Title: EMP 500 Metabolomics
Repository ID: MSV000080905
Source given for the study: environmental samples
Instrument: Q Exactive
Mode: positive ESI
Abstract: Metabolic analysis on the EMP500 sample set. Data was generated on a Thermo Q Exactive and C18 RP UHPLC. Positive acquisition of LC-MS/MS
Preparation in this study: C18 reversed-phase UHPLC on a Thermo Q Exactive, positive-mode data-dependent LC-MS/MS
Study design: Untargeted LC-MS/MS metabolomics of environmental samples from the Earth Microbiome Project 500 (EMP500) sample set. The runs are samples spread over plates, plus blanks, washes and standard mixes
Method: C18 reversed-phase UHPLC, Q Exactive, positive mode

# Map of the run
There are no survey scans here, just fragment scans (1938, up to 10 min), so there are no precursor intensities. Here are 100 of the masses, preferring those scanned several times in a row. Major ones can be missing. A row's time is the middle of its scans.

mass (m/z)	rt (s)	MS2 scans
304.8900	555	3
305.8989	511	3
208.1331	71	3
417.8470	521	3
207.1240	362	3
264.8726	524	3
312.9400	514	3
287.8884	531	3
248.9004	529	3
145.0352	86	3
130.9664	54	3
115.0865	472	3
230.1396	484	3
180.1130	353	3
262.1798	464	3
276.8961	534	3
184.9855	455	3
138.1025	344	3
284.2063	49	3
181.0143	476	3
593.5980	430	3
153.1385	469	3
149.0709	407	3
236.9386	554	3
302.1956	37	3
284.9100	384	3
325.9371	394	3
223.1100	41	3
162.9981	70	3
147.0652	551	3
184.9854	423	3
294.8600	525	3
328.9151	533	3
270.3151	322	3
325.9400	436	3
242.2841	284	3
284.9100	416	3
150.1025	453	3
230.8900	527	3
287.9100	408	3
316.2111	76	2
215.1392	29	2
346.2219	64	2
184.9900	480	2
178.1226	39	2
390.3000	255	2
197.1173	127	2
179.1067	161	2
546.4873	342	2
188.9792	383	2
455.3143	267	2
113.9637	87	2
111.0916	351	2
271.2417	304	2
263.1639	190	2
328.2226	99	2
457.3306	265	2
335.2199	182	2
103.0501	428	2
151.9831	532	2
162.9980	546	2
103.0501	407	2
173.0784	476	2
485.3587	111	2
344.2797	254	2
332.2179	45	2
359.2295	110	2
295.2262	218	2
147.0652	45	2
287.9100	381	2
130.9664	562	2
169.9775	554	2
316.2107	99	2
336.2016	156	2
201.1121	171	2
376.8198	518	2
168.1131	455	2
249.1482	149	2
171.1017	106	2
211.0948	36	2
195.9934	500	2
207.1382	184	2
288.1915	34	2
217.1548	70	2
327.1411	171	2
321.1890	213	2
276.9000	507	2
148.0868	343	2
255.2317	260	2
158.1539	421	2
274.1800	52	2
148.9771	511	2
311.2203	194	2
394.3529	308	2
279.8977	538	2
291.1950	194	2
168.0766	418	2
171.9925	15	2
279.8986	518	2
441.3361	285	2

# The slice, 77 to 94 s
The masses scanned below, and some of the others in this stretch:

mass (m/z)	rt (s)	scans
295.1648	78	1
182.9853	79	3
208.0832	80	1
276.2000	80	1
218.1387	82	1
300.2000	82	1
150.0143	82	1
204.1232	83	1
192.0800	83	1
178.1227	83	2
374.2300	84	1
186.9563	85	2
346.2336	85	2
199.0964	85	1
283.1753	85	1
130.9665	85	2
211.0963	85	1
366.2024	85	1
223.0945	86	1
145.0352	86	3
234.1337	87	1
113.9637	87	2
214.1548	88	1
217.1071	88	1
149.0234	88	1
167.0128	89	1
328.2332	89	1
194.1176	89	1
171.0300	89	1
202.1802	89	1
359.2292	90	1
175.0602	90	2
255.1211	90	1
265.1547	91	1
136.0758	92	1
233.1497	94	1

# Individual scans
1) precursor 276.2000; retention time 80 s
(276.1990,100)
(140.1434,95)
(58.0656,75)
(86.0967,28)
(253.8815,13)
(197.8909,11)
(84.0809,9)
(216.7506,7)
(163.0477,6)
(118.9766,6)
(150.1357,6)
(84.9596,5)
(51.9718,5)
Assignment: Best ion formula, uncertain: C13H27N2O4+. What was isolated is the M+1 isotope of that ion.

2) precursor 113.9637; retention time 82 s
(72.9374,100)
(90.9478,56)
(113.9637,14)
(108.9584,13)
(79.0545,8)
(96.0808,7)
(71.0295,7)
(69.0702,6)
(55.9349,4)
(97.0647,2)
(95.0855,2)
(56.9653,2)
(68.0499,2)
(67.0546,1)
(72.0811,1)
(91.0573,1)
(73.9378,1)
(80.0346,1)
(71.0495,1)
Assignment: Likely iron adduct ion: FeC2H4NO+.

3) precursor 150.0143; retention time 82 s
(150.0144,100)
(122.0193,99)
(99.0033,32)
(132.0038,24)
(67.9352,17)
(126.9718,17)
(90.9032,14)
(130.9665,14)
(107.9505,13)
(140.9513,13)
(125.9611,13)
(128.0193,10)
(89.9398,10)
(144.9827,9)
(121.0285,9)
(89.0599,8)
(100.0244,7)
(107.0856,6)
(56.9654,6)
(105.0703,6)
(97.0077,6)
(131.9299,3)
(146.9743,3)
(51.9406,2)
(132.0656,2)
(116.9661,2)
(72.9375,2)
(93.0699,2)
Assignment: Neutral losses: H2O to 132.0038, CO to 122.0193.

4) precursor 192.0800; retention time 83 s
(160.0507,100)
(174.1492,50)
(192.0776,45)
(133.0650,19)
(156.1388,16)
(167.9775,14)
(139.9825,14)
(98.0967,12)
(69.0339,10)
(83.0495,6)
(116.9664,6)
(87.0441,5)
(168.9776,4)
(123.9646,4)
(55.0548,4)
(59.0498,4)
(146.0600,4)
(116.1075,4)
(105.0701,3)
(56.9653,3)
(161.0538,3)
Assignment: Low-mass fragments fit 98.0967 C6H12N+, 83.0495 C5H7O+, 69.0339 C4H5O+.

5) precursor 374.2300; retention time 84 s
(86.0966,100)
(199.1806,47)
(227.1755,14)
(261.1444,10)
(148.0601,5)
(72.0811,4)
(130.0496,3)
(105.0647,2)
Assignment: Tentatively Ile-Ile-Glu, CCC(C)C(N)C(=O)NC(C(=O)NC(CCC(=O)O)C(=O)O)C(C)CC or a related isomer (C17H31N3O6, [M+H]+).
Structure candidates for C17H31N3O6 [M+H]+, most likely first: Ile-Ile-Glu, CCC(C)C(N)C(=O)NC(C(=O)NC(CCC(=O)O)C(=O)O)C(C)CC: 16%; Leu-Leu-Glu, CC(C)CC(N)C(=O)NC(CC(C)C)C(=O)NC(CCC(=O)O)C(=O)O: 10%; Ile-Leu-Glu, CCC(C)C(N)C(=O)NC(CC(C)C)C(=O)NC(CCC(=O)O)C(=O)O: 7%; Leu-Ile-Glu, CCC(C)C(NC(=O)C(N)CC(C)C)C(=O)NC(CCC(=O)O)C(=O)O: 5%; other: 62%

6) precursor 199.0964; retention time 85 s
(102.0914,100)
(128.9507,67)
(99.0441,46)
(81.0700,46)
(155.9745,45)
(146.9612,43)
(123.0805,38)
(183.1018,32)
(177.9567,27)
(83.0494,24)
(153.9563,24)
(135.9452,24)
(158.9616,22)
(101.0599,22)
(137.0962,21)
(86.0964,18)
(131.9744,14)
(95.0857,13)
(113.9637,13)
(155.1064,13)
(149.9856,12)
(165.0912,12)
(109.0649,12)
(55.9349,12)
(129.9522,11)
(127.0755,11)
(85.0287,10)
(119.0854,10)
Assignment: Neutral losses: CO2 to 155.1064. Low-mass fragments fit 123.0805 C8H11O+, 101.0599 C5H9O2+, 99.0441 C5H7O2+, 83.0494 C5H7O+, 81.0700 C6H9+.

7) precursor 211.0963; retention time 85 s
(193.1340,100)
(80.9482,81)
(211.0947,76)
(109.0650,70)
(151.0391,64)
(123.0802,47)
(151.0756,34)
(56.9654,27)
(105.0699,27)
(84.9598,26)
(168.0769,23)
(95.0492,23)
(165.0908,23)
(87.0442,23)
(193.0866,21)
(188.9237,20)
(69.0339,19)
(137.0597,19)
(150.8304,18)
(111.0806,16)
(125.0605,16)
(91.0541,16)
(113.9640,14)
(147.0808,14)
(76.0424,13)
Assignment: Neutral losses: H2O to 193.0866, CH2O2 to 165.0908, C2H4O2 to 151.0756, CH2O2 + H2O to 147.0808. Ion formula C11H15O4+; adduct and structure open.
Structure candidates for C11H14O4 [M+H]+, most likely first: COc1cc(=O)oc(C)c1C=CC(C)O: 11%; 5-butanoyl-4-methoxy-6-methylpyran-2-one, CCCC(=O)c1c(OC)cc(=O)oc1C: 3%; other: 86%

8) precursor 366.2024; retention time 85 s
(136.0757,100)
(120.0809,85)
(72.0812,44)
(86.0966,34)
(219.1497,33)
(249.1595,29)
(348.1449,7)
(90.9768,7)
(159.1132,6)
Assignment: Ion C18H28N3O5+, likely [M+H]+ of C18H27N3O5; structure open. Likely class: Polypeptides.

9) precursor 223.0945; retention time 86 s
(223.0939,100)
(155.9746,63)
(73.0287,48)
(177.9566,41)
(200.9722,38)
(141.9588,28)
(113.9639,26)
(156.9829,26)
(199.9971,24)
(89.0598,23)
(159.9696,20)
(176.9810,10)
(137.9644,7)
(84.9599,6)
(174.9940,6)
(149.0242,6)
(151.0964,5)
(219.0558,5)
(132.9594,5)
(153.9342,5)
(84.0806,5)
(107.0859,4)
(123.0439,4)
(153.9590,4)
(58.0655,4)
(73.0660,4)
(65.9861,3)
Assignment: Ion formula C10H16NaO4+; adduct and structure open. Another ion of the same compound would help confirm this. Much of the strong signal is not assigned to this ion.

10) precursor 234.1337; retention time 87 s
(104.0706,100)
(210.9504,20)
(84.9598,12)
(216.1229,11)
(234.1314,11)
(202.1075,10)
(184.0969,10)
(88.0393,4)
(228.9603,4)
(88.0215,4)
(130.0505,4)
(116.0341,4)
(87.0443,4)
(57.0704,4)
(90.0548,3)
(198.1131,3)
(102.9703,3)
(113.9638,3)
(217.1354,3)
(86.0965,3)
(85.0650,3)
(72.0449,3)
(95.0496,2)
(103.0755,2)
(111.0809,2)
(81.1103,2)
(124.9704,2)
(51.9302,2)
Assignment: Neutral losses: H2O to 216.1229. Tentatively Methyl pantothenate, COC(=O)CCNC(=O)C(O)C(C)(C)CO (C10H19NO5, [M+H]+). Likely class: Carboxylic acids and derivatives.
Structure candidates for C10H19NO5 [M+H]+, most likely first: Methyl pantothenate, COC(=O)CCNC(=O)C(O)C(C)(C)CO: 61%; other: 39%

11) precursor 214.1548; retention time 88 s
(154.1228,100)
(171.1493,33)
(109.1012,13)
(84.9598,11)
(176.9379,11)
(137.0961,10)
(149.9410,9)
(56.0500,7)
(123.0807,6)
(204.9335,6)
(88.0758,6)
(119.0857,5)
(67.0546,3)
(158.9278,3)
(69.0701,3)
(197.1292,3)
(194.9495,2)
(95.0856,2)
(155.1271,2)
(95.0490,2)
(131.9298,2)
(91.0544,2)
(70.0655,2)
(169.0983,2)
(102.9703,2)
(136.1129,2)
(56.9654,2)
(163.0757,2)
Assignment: Neutral losses: HNCO to 171.1493. Fragments: 171.1493 C9H19N2O+, 154.1228 C9H16NO+, 137.0961 C9H13O+, 123.0807 C8H11O+, 109.1012 C8H13+, 56.0500 C3H6N+. Best ion formula, uncertain: C10H20N3O2+.
Structure candidates for C10H19N3O2 [M+H]+, most likely first: 2-[1-(aminomethyl)cyclohexyl]-N-carbamoylacetamide, NCC1(CC(=O)NC(N)=O)CCCCC1: 12%; 6-[(4S,5R)-5-methyl-2-oxoimidazolidin-4-yl]hexanamide, CC1NC(=O)NC1CCCCCC(N)=O: 7%; other: 81%

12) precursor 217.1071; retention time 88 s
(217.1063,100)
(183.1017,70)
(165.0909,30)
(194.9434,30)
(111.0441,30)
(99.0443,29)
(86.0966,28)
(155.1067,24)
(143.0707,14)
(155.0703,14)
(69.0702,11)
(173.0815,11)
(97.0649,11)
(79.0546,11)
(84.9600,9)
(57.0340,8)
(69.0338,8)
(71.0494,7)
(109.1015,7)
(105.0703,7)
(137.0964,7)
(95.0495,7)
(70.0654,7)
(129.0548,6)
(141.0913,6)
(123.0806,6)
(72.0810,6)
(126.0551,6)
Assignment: Neutral losses: C6H10O4 to 71.0494. Low-mass fragments fit 155.1067 C9H15O2+, 143.0707 C7H11O3+, 111.0441 C6H7O2+, 99.0443 C5H7O2+, 86.0966 C5H12N+.

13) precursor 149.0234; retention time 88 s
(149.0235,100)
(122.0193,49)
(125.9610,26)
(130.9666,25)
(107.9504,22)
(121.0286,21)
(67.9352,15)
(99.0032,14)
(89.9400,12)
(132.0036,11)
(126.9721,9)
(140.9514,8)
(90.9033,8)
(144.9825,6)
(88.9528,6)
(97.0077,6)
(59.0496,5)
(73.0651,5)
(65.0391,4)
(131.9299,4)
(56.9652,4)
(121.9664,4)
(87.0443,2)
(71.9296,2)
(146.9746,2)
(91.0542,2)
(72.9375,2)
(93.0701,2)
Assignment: Neutral losses: CO to 121.0286. Best ion formula, uncertain: C8H5O3+. This scan alone may not settle the call. Much of the strong signal is not assigned to this ion.

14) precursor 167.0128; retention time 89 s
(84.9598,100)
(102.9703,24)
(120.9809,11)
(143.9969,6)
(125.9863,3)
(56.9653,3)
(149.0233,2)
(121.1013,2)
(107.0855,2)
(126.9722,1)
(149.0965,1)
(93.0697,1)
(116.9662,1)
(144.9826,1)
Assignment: Reads as inorganic or metal-containing ion.

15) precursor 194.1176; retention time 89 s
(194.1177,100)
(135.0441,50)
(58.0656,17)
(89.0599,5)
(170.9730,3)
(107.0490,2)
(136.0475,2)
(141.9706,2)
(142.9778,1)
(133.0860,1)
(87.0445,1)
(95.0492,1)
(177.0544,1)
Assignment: Neutral losses: C3H9N to 135.0441. Fragment formulas: 135.0441 C8H7O2+, 107.0490 C7H7O+, 58.0656 C3H8N+. Ion C11H16NO2+, likely [M]+ of C11H16NO2; structure open.
Structure candidates for C11H16NO2 [M]+, most likely first: (4-carboxyphenyl)methyl-trimethylazanium, C[N+](C)(C)Cc1ccc(C(=O)O)cc1: 57%; (3-carboxyphenyl)methyl-trimethylazanium, C[N+](C)(C)Cc1cccc(C(=O)O)c1: 6%; other: 37%

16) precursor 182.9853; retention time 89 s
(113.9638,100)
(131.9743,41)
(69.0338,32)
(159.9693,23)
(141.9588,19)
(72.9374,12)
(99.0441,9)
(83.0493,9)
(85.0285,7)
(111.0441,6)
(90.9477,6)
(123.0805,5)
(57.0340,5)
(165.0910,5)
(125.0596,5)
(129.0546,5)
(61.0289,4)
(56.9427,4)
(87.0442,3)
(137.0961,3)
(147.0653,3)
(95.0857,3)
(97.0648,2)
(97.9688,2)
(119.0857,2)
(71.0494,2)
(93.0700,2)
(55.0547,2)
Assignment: Reads as inorganic or metal-containing ion.

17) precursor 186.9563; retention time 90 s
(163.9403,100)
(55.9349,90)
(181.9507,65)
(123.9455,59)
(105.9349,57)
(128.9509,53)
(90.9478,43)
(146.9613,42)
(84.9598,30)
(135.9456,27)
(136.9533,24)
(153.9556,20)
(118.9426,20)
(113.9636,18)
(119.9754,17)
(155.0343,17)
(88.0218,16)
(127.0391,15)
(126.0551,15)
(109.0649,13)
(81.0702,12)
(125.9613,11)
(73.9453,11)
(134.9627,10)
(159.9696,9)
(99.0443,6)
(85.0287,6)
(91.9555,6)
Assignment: Reads as inorganic or metal-containing ion.

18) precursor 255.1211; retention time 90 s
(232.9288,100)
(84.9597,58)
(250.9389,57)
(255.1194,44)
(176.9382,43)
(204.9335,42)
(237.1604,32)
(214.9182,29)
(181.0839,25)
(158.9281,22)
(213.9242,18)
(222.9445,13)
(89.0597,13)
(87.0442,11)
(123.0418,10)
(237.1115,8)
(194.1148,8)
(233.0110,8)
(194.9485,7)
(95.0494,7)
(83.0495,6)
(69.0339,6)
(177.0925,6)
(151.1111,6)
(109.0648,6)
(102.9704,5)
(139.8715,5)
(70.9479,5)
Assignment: Reads as inorganic or metal-containing ion.

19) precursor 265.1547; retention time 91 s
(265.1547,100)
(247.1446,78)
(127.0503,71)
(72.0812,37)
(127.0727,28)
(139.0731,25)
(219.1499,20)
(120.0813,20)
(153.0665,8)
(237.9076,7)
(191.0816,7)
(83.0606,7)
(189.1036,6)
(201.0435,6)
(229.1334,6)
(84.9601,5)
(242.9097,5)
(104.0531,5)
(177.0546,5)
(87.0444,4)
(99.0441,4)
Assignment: Ion C14H21N2O3+, likely [M+H]+ of C14H20N2O3; structure open.

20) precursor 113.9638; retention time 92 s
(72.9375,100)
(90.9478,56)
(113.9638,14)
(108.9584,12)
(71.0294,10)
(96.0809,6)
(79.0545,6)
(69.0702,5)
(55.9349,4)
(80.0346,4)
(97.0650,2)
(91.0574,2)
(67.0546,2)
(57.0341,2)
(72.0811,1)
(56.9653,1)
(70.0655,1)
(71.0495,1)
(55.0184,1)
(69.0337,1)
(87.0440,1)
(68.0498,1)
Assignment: Likely iron adduct ion: FeC2H4NO+.

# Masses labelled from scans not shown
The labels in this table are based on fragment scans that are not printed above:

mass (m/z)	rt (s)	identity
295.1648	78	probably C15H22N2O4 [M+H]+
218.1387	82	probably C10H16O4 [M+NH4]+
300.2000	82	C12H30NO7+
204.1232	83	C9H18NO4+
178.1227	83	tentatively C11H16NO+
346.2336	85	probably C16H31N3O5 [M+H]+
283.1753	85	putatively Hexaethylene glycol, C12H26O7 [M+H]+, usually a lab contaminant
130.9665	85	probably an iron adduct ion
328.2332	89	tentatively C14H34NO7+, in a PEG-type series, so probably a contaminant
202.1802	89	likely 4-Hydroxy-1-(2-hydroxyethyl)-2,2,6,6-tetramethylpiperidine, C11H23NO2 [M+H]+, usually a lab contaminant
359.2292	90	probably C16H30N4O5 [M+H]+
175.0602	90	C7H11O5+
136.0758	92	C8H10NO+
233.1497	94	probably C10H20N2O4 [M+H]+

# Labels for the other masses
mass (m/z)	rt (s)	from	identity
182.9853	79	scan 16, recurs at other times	probably an inorganic or metal-containing ion (perhaps background, or a peak's tail)
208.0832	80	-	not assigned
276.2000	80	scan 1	perhaps an isotope peak of C13H27N2O4+
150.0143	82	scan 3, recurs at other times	not assigned (perhaps background, or a peak's tail)
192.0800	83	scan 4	not assigned
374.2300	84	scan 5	tentatively Ile-Ile-Glu or an isomer, C17H31N3O6 [M+H]+
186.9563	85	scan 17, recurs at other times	probably an inorganic or metal-containing ion (perhaps background, or a peak's tail)
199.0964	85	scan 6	not assigned
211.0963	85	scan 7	C11H15O4+
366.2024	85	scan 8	probably C18H27N3O5 [M+H]+
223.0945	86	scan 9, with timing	probably [M+Na]+ of the molecule that gives 218.1387 (C10H16O4)
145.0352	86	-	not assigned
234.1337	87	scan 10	tentatively Methyl pantothenate, C10H19NO5 [M+H]+
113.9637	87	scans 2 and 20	probably an iron adduct ion
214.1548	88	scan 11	tentatively C10H20N3O2+
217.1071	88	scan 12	not assigned
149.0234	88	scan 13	tentatively C8H5O3+ (the spectrum may be mixed)
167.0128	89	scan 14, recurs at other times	probably an inorganic or metal-containing ion (perhaps background, or a peak's tail)
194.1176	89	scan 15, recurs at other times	probably C11H16NO2 [M]+ (perhaps background, or a peak's tail)
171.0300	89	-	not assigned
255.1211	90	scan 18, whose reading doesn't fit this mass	not assigned
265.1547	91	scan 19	probably C14H20N2O3 [M+H]+

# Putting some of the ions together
- At 82 s, 2 masses probably come from one molecule, C10H16O4: 218.1387 [M+NH4]+ and 223.0945 [M+Na]+.